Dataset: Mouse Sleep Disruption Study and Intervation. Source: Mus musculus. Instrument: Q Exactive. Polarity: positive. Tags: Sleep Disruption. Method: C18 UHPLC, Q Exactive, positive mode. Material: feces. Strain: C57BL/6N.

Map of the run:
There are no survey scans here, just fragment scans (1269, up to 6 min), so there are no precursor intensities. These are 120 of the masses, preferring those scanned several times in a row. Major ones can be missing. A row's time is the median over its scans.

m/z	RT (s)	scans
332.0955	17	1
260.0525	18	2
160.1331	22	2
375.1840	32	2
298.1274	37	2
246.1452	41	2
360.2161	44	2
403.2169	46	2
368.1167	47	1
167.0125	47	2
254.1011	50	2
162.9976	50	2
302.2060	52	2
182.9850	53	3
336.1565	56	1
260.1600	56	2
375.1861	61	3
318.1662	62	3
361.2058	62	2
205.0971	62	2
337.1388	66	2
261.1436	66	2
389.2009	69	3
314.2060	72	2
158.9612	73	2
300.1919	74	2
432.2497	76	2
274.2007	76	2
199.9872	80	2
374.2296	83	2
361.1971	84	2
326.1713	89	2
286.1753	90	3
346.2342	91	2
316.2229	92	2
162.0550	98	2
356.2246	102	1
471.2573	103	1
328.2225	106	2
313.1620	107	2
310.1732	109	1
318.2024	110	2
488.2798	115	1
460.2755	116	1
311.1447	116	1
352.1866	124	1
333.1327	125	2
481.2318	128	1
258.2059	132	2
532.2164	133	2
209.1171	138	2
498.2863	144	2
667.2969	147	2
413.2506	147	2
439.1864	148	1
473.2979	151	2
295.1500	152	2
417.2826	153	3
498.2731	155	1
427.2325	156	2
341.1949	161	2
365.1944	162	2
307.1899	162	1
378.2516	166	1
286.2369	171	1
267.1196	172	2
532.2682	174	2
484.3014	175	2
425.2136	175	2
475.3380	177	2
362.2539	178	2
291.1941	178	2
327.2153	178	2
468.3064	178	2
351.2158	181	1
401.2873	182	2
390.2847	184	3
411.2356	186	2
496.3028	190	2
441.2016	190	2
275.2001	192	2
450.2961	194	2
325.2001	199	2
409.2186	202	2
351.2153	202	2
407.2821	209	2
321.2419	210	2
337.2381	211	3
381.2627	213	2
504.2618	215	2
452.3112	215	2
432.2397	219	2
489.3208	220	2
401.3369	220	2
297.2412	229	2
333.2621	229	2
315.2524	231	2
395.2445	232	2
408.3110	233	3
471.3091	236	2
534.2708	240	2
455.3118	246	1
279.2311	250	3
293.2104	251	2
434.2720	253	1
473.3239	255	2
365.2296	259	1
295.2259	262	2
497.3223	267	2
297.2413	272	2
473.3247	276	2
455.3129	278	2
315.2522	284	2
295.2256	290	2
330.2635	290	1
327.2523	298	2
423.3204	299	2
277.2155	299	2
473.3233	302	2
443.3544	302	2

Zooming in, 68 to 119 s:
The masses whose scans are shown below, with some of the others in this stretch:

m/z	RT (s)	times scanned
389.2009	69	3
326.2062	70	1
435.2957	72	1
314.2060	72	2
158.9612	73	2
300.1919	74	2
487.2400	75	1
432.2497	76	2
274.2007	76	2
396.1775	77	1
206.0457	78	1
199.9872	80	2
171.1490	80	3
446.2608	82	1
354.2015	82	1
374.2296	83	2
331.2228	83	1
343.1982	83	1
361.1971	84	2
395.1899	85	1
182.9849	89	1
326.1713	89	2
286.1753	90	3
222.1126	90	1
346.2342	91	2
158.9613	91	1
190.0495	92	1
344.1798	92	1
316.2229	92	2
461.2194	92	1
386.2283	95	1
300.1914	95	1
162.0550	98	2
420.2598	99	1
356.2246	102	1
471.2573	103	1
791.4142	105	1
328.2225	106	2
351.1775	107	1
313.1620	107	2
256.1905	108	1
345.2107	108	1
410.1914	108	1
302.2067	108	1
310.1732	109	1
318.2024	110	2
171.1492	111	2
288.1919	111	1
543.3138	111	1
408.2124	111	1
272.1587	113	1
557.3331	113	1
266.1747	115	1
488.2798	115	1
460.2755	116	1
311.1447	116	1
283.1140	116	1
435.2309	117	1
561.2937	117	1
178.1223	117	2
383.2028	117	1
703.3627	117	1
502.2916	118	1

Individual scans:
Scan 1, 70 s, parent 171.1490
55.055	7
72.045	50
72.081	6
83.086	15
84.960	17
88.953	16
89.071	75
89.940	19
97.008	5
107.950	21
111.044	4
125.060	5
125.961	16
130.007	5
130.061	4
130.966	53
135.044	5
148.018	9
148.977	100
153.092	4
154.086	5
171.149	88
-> Ion formula probably C9H19N2O+. Some main peaks are unassigned, so the spectrum may be mixed.

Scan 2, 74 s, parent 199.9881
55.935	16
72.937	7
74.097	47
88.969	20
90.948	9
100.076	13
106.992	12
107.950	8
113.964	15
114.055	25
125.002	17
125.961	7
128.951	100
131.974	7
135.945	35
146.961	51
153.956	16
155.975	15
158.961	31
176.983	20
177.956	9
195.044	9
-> Reads as iron adduct ion (FeC4H13O3Cl+). Estimated probability 0.94.

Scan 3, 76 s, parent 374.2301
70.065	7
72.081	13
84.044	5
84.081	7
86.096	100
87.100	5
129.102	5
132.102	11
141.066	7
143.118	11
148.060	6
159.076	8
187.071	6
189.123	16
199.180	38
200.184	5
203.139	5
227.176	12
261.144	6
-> Likely formula C17H31N3O6 ([M+H]+, ion C17H32N3O6+). Estimated probability 0.99.
Peaks: m/z 70.065 C4H8N+; m/z 72.081 C4H10N+; m/z 84.044 C4H6NO+; m/z 84.081 C5H10N+; m/z 86.096 C5H12N+; m/z 129.102 C6H13N2O+; m/z 132.102 C6H14NO2+; m/z 141.066 C6H9N2O2+; m/z 143.118 C7H15N2O+; m/z 148.060 C5H10NO4+; m/z 159.076 C6H11N2O3+; m/z 187.071 C7H11N2O4+; m/z 189.123 C8H17N2O3+; m/z 199.180 C11H23N2O+; m/z 203.139 C9H19N2O3+; m/z 227.176 C12H23N2O2+; m/z 261.144 C11H21N2O5+
Ranked candidates for C17H31N3O6 [M+H]+: Leu-Leu-Glu, CC(C)CC(N)C(=O)NC(CC(C)C)C(=O)NC(CCC(=O)O)C(=O)O (11%); Ile-Leu-Glu, CCC(C)C(N)C(=O)NC(CC(C)C)C(=O)NC(CCC(=O)O)C(=O)O (6%); Ile-Ile-Glu, CCC(C)C(N)C(=O)NC(C(=O)NC(CCC(=O)O)C(=O)O)C(C)CC (4%); none of these (79%)

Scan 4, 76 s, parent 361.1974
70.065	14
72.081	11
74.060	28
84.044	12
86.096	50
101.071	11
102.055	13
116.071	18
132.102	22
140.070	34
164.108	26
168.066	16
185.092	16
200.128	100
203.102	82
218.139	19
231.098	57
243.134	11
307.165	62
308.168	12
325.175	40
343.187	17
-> Likely formula C16H28N2O7 ([M+H]+, ion C16H29N2O7+). Estimated probability 0.90. Class: Carboxylic acids and derivatives.
Peaks: m/z 70.065 C4H8N+; m/z 72.081 C4H10N+; m/z 74.060 C3H8NO+; m/z 84.044 C4H6NO+; m/z 86.096 C5H12N+; m/z 101.071 C4H9N2O+; m/z 102.055 C4H8NO2+; m/z 116.071 C5H10NO2+; m/z 132.102 C6H14NO2+; m/z 140.070 C7H10NO2+; m/z 164.108 C10H14NO+; m/z 168.066 C8H10NO3+; m/z 185.092 C8H13N2O3+; m/z 200.128 C10H18NO3+; m/z 203.102 C8H15N2O4+; m/z 218.139 C10H20NO4+; m/z 231.098 C9H15N2O5+; m/z 243.134 C11H19N2O4+; m/z 307.165 C16H23N2O4+; m/z 325.175 C16H25N2O5+; m/z 343.187 C16H27N2O6+

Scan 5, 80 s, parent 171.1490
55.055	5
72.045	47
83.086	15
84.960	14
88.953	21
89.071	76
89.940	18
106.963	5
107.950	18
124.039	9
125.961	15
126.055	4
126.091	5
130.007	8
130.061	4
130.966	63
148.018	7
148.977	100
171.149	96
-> Ion formula probably C9H19N2O+. Some main peaks are unassigned, so the spectrum may be mixed.

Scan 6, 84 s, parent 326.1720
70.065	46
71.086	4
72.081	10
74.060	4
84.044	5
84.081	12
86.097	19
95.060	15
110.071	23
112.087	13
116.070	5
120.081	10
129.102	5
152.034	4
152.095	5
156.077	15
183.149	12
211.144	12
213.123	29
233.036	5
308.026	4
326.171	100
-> Likely formula C15H23N3O5 ([M+H]+, ion C15H24N3O5+). Estimated probability 0.77.
Peaks: m/z 70.065 C4H8N+; m/z 71.086 C5H11+; m/z 72.081 C4H10N+; m/z 74.060 C3H8NO+; m/z 84.044 C4H6NO+; m/z 84.081 C5H10N+; m/z 86.097 C5H12N+; m/z 95.060 C5H7N2+; m/z 110.071 C5H8N3+; m/z 112.087 C5H10N3+; m/z 116.070 C5H10NO2+; m/z 120.081 C8H10N+; m/z 129.102 C6H13N2O+; m/z 152.034 C7H6NO3+; m/z 152.095 C8H12N2O+•; m/z 156.077 C6H10N3O2+; m/z 183.149 C10H19N2O+; m/z 211.144 C11H19N2O2+; m/z 213.123 C10H17N2O3+; m/z 326.171 C15H24N3O5+ precursor

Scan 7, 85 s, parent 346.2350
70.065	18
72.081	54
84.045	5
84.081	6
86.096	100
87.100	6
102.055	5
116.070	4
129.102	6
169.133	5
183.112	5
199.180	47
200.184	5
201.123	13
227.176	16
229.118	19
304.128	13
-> Tentatively Leu-Thr-Ile, CCC(C)C(NC(=O)C(NC(=O)C(N)CC(C)C)C(C)O)C(=O)O or a related isomer (C16H31N3O5, [M+H]+). Estimated probability 0.51. Class: Polypeptides.
Peaks: m/z 70.065 C4H8N+; m/z 72.081 C4H10N+; m/z 84.045 C4H6NO+; m/z 84.081 C5H10N+; m/z 86.096 C5H12N+; m/z 102.055 C4H8NO2+; m/z 129.102 C6H13N2O+; m/z 169.133 C9H17N2O+; m/z 183.112 C9H15N2O2+; m/z 199.180 C11H23N2O+; m/z 201.123 C9H17N2O3+; m/z 227.176 C12H23N2O2+; m/z 229.118 C10H17N2O4+

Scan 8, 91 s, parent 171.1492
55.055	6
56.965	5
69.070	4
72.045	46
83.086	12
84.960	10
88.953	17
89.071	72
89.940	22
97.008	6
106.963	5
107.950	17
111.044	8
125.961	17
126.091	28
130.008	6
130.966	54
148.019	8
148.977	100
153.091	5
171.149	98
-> Ion formula probably C9H19N2O+.

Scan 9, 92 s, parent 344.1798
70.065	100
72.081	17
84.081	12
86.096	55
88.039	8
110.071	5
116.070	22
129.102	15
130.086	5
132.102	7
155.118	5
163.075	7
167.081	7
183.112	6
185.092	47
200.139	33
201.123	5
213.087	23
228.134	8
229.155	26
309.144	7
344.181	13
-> Tentatively Asp-Pro-Ile, CCC(C)C(NC(=O)C1CCCN1C(=O)C(N)CC(=O)O)C(=O)O or a related isomer (C15H25N3O6, [M+H]+). Estimated probability 0.52.
Peaks: m/z 70.065 C4H8N+; m/z 72.081 C4H10N+; m/z 84.081 C5H10N+; m/z 86.096 C5H12N+; m/z 88.039 C3H6NO2+; m/z 110.071 C5H8N3+; m/z 116.070 C5H10NO2+; m/z 129.102 C6H13N2O+; m/z 130.086 C6H12NO2+; m/z 132.102 C6H14NO2+; m/z 155.118 C8H15N2O+; m/z 163.075 C10H11O2+; m/z 167.081 C8H11N2O2+; m/z 183.112 C9H15N2O2+; m/z 185.092 C8H13N2O3+; m/z 200.139 C9H18N3O2+; m/z 201.123 C9H17N2O3+; m/z 213.087 C9H13N2O4+; m/z 228.134 C10H18N3O3+; m/z 229.155 C11H21N2O3+; m/z 309.144 C15H21N2O5+; m/z 344.181 C15H26N3O6+ precursor
Ranked candidates for C15H25N3O6 [M+H]+: Asp-Pro-Ile, CCC(C)C(NC(=O)C1CCCN1C(=O)C(N)CC(=O)O)C(=O)O (24%); Asp-Pro-Leu, CC(C)CC(NC(=O)C1CCCN1C(=O)C(N)CC(=O)O)C(=O)O (16%); none of these (60%)

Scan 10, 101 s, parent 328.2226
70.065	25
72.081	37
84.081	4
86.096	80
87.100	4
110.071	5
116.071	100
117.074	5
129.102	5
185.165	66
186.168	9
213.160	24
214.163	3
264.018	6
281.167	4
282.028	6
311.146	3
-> Likely formula C16H29N3O4 ([M+H]+, ion C16H30N3O4+). Estimated probability 0.99. Class: Carboxylic acids and derivatives.
Peaks: m/z 70.065 C4H8N+; m/z 72.081 C4H10N+; m/z 84.081 C5H10N+; m/z 86.096 C5H12N+; m/z 110.071 C5H8N3+; m/z 116.071 C5H10NO2+; m/z 129.102 C6H13N2O+; m/z 185.165 C10H21N2O+; m/z 213.160 C11H21N2O2+
Ranked candidates for C16H29N3O4 [M+H]+: Ile-Val-Pro, CCC(C)C(N)C(=O)NC(C(=O)N1CCCC1C(=O)O)C(C)C (10%); Val-Ile-Pro, CCC(C)C(NC(=O)C(N)C(C)C)C(=O)N1CCCC1C(=O)O (8%); Leu-Val-Pro, CC(C)CC(N)C(=O)NC(C(=O)N1CCCC1C(=O)O)C(C)C (6%); Val-Leu-Pro, CC(C)CC(NC(=O)C(N)C(C)C)C(=O)N1CCCC1C(=O)O (4%); none of these (72%)

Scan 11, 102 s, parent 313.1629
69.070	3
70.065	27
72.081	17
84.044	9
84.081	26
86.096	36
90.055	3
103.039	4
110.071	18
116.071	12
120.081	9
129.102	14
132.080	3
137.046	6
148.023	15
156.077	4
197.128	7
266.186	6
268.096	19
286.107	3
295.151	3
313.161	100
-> Small ions: 132.080 C9H10N+, 120.081 C8H10N+, 116.071 C5H10NO2+, 103.039 C4H7O3+, 90.055 C3H8NO2+, 86.096 C5H12N+, 84.081 C5H10N+, 84.044 C4H6NO+, 72.081 C4H10N+, 70.065 C4H8N+, 69.070 C5H9+. Often a marker: 120.081 (phenylalanine immonium), 86.096 (leucine or isoleucine immonium), 84.081 (lysine or pipecolate immonium); isomers are possible. No formula scored well. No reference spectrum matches.

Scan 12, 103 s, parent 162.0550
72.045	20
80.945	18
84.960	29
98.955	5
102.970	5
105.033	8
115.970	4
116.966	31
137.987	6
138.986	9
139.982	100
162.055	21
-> Reads as magnesium adduct ion (MgC3H12N3OS+). Estimated probability 0.56.

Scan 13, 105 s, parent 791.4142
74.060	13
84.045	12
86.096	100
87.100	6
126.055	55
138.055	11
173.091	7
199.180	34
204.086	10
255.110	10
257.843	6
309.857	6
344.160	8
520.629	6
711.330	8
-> Likely formula C33H58N8O14 ([M+H]+, ion C33H59N8O14+). Estimated probability 0.74.
Peaks: m/z 74.060 C3H8NO+; m/z 84.045 C4H6NO+; m/z 86.096 C5H12N+; m/z 126.055 C6H8NO2+; m/z 138.055 C7H8NO2+; m/z 173.091 C7H13N2O3+; m/z 199.180 C11H23N2O+; m/z 711.330 C30H47N8O12+

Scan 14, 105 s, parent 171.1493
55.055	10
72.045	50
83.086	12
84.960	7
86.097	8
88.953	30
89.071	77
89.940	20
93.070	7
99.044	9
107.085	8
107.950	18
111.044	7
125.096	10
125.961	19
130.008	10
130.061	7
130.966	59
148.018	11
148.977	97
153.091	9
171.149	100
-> Ion formula probably C9H19N2O+. Some main peaks are unassigned, so the spectrum may be mixed.

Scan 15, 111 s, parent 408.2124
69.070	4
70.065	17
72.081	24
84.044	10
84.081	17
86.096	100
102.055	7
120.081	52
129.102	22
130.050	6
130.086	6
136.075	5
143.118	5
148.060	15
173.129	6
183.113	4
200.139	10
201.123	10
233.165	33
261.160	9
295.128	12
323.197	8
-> Likely formula C20H29N3O6 ([M+H]+, ion C20H30N3O6+). Estimated probability 0.99. Class: Polypeptides.
Peaks: m/z 69.070 C5H9+; m/z 70.065 C4H8N+; m/z 72.081 C4H10N+; m/z 84.044 C4H6NO+; m/z 84.081 C5H10N+; m/z 86.096 C5H12N+; m/z 102.055 C4H8NO2+; m/z 120.081 C8H10N+; m/z 129.102 C6H13N2O+; m/z 130.050 C5H8NO3+; m/z 130.086 C6H12NO2+; m/z 136.075 C8H10NO+; m/z 143.118 C7H15N2O+; m/z 148.060 C5H10NO4+; m/z 173.129 C8H17N2O2+; m/z 183.113 C9H15N2O2+; m/z 200.139 C9H18N3O2+; m/z 201.123 C9H17N2O3+; m/z 233.165 C14H21N2O+; m/z 261.160 C15H21N2O2+; m/z 295.128 C14H19N2O5+; m/z 323.197 C17H27N2O4+
Ranked candidates for C20H29N3O6 [M+H]+: Ile-Phe-Glu, CCC(C)C(N)C(=O)NC(Cc1ccccc1)C(=O)NC(CCC(=O)O)C(=O)O (17%); Leu-Phe-Glu, CC(C)CC(N)C(=O)NC(Cc1ccccc1)C(=O)NC(CCC(=O)O)C(=O)O (12%); none of these (71%)

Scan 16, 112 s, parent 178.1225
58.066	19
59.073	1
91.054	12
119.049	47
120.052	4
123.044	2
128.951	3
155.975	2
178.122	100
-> Likely trimethyl(phenacyl)azanium, C[N+](C)(C)CC(=O)c1ccccc1 (C11H16NO, [M]+). This scan alone may not settle the call. Estimated probability 0.72.
Peaks: m/z 58.066 C3H8N+ dimethyliminium; m/z 91.054 C7H7+; m/z 119.049 C8H7O+; m/z 178.122 C11H16NO+ precursor
Ranked candidates for C11H16NO [M]+: trimethyl(phenacyl)azanium, C[N+](C)(C)CC(=O)c1ccccc1 (72%); none of these (28%)

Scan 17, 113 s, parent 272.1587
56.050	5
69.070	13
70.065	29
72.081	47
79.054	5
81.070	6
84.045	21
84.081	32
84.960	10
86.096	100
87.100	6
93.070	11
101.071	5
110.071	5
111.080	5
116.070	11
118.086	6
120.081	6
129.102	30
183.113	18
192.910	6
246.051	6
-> Small ions: 120.081 C8H10N+, 118.086 C5H12NO2+, 116.070 C5H10NO2+, 86.096 C5H12N+, 84.081 C5H10N+, 84.045 C4H6NO+, 81.070 C6H9+, 79.054 C6H7+, 72.081 C4H10N+, 70.065 C4H8N+, 69.070 C5H9+. Often a marker: 86.096 (leucine or isoleucine immonium), 84.081 (lysine or pipecolate immonium), 84.045 (glutamate or glutamine fragment); isomers are possible. Candidate ion formulas, none certain: C12H22N3O4+ 0.08. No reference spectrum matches.

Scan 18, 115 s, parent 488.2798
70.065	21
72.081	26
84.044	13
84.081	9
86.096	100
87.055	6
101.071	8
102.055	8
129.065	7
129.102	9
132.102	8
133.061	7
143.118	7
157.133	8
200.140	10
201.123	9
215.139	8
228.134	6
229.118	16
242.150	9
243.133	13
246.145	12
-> Small ions: 102.055 C4H8NO2+, 101.071 C4H9N2O+, 87.055 C3H7N2O+, 86.096 C5H12N+, 84.081 C5H10N+, 84.044 C4H6NO+, 72.081 C4H10N+, 70.065 C4H8N+. Often a marker: 86.096 (leucine or isoleucine immonium), 70.065 (proline immonium); isomers are possible. No formula scored well. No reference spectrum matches.

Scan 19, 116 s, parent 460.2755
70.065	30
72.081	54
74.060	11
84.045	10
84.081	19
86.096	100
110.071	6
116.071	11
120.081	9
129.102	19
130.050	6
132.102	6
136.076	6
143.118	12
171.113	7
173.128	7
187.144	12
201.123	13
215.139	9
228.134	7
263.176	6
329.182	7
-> Likely formula C20H37N5O7 ([M+H]+, ion C20H38N5O7+). This scan alone may not settle the call. Estimated probability 0.92.
Peaks: m/z 70.065 C4H8N+; m/z 72.081 C4H10N+; m/z 74.060 C3H8NO+; m/z 84.045 C4H6NO+; m/z 84.081 C5H10N+; m/z 86.096 C5H12N+; m/z 110.071 C5H8N3+; m/z 116.071 C5H10NO2+; m/z 120.081 C8H10N+; m/z 129.102 C6H13N2O+; m/z 130.050 C5H8NO3+; m/z 132.102 C6H14NO2+; m/z 136.076 C8H10NO+; m/z 143.118 C7H15N2O+; m/z 171.113 C8H15N2O2+; m/z 173.128 C8H17N2O2+; m/z 187.144 C9H19N2O2+; m/z 201.123 C9H17N2O3+; m/z 215.139 C10H19N2O3+; m/z 228.134 C10H18N3O3+; m/z 263.176 C15H23N2O2+; m/z 329.182 C14H25N4O5+

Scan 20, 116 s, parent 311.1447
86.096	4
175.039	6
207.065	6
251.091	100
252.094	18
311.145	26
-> Ion formula probably C14H24NaO6+. This ion alone may not settle the call.

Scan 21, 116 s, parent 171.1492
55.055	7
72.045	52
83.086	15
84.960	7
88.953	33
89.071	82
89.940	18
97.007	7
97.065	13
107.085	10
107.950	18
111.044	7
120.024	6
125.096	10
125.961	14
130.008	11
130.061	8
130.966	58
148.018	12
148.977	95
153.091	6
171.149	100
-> Ion formula probably C9H19N2O+.

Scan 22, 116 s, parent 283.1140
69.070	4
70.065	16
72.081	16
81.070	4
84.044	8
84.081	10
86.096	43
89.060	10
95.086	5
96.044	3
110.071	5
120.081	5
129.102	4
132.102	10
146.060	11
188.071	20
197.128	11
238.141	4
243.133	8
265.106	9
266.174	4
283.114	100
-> Small ions: 95.086 C7H11+, 89.060 C4H9O2+, 84.044 C4H6NO+, 81.070 C6H9+, 72.081 C4H10N+, 70.065 C4H8N+, 69.070 C5H9+. Often a marker: 89.060 (polyethylene glycol unit), 84.044 (glutamate or glutamine fragment), 70.065 (proline immonium); isomers are possible. No formula scored well. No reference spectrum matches.

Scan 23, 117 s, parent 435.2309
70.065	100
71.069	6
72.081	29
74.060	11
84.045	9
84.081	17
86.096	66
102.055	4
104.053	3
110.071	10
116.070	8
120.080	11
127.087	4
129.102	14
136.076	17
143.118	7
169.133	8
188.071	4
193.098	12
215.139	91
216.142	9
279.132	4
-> Small ions: 120.080 C8H10N+, 116.070 C5H10NO2+, 86.096 C5H12N+, 84.081 C5H10N+, 84.045 C4H6NO+, 74.060 C3H8NO+, 72.081 C4H10N+, 70.065 C4H8N+. Often a marker: 86.096 (leucine or isoleucine immonium), 84.081 (lysine or pipecolate immonium), 70.065 (proline immonium); isomers are possible. Candidate ion formulas, none certain: C23H35N2O4S+ 0.23. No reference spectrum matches.

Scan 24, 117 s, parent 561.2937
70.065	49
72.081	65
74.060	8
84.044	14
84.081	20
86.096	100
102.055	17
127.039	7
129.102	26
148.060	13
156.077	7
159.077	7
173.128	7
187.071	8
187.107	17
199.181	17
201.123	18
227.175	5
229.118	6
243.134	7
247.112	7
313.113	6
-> Small ions: 102.055 C4H8NO2+, 86.096 C5H12N+, 84.081 C5H10N+, 84.044 C4H6NO+, 74.060 C3H8NO+, 72.081 C4H10N+, 70.065 C4H8N+. Often a marker: 86.096 (leucine or isoleucine immonium), 84.081 (lysine or pipecolate immonium), 70.065 (proline immonium); isomers are possible. No formula scored well. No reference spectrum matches.

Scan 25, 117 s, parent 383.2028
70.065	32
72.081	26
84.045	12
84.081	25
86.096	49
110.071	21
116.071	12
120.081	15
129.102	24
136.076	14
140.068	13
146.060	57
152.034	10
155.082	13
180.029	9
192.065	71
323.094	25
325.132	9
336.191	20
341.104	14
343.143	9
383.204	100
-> Small ions: 120.081 C8H10N+, 116.071 C5H10NO2+, 86.096 C5H12N+, 84.081 C5H10N+, 84.045 C4H6NO+, 72.081 C4H10N+, 70.065 C4H8N+. Often a marker: 120.081 (phenylalanine immonium), 86.096 (leucine or isoleucine immonium), 84.081 (lysine or pipecolate immonium); isomers are possible. No formula scored well. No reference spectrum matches.

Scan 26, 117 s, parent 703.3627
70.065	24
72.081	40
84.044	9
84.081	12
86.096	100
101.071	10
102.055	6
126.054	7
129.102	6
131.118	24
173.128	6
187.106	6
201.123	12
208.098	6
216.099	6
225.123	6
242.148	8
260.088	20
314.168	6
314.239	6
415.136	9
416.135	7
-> Likely formula C29H50N8O12 ([M+H]+, ion C29H51N8O12+). This scan alone may not settle the call. Estimated probability 0.85.
Peaks: m/z 70.065 C4H8N+; m/z 72.081 C4H10N+; m/z 84.044 C4H6NO+; m/z 84.081 C5H10N+; m/z 86.096 C5H12N+; m/z 101.071 C4H9N2O+; m/z 102.055 C4H8NO2+; m/z 126.054 C6H8NO2+; m/z 129.102 C6H13N2O+; m/z 131.118 C6H15N2O+; m/z 173.128 C8H17N2O2+; m/z 201.123 C9H17N2O3+; m/z 208.098 C11H14NO3+; m/z 225.123 C11H17N2O3+; m/z 314.168 C9H24N5O7+; m/z 415.136 C17H23N2O10+; m/z 416.135 C10H22N7O11+

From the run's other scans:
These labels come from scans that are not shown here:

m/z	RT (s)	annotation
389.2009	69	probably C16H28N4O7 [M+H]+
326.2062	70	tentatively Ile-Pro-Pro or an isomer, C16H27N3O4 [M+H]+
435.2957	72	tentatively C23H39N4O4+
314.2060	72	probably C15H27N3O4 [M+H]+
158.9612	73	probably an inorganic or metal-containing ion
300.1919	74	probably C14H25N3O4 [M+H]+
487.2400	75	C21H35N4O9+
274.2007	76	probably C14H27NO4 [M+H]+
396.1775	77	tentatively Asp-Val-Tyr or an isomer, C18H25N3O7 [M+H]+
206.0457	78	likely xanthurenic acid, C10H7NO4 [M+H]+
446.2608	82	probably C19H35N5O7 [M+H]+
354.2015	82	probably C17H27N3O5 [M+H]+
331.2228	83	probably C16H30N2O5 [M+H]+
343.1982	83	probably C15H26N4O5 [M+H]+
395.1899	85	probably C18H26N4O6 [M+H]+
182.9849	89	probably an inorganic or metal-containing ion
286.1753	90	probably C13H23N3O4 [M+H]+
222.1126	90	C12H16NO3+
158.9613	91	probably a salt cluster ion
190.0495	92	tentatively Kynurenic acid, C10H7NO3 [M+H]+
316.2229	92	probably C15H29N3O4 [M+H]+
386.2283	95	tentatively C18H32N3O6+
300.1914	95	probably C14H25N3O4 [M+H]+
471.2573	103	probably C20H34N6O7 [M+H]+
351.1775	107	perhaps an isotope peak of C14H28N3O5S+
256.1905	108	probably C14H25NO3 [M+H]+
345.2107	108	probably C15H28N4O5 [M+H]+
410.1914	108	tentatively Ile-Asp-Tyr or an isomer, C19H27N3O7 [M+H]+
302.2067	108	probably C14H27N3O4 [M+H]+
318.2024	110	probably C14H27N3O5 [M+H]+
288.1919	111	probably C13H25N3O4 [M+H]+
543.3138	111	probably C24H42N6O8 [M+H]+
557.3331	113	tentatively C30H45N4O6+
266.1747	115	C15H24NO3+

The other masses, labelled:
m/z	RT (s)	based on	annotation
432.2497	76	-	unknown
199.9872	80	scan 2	probably an iron adduct ion
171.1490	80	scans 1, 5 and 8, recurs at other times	tentatively C9H19N2O+ (the spectrum may be mixed) (perhaps background, or a peak's tail)
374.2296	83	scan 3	probably C17H31N3O6 [M+H]+
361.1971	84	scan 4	probably C16H28N2O7 [M+H]+
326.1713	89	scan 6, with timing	probably [M+H-H2O]+ of the molecule that gives 344.1798 (tentatively Asp-Pro-Ile or an isomer)
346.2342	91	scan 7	tentatively Leu-Thr-Ile or an isomer, C16H31N3O5 [M+H]+
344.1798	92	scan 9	tentatively Asp-Pro-Ile or an isomer, C15H25N3O6 [M+H]+
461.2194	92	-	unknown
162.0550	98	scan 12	probably a magnesium adduct ion
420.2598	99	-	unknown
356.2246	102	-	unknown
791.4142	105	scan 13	probably C33H58N8O14 [M+H]+
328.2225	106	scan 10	probably C16H29N3O4 [M+H]+
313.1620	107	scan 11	unknown
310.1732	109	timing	probably [M+Na]+ of the molecule that gives 288.1919 (C13H25N3O4)
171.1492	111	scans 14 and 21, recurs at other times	tentatively C9H19N2O+ (the spectrum may be mixed) (perhaps background, or a peak's tail)
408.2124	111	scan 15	probably C20H29N3O6 [M+H]+
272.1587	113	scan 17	unknown
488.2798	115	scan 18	unknown
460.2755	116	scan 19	probably C20H37N5O7 [M+H]+
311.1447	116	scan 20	tentatively C14H24NaO6+
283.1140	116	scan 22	unknown
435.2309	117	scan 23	unknown
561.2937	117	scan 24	unknown
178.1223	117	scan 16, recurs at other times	likely trimethyl(phenacyl)azanium, C11H16NO [M]+ (perhaps background, or a peak's tail)
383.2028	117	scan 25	unknown
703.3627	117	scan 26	probably C29H50N8O12 [M+H]+
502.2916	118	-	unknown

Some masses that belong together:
- At 92 s, 2 masses probably come from one molecule, tentatively Asp-Pro-Ile or an isomer (C15H25N3O6): 344.1798 [M+H]+ and 326.1713 [M+H-H2O]+.
- At 111 s, 2 masses probably come from one molecule, C13H25N3O4: 288.1919 [M+H]+ and 310.1732 [M+Na]+.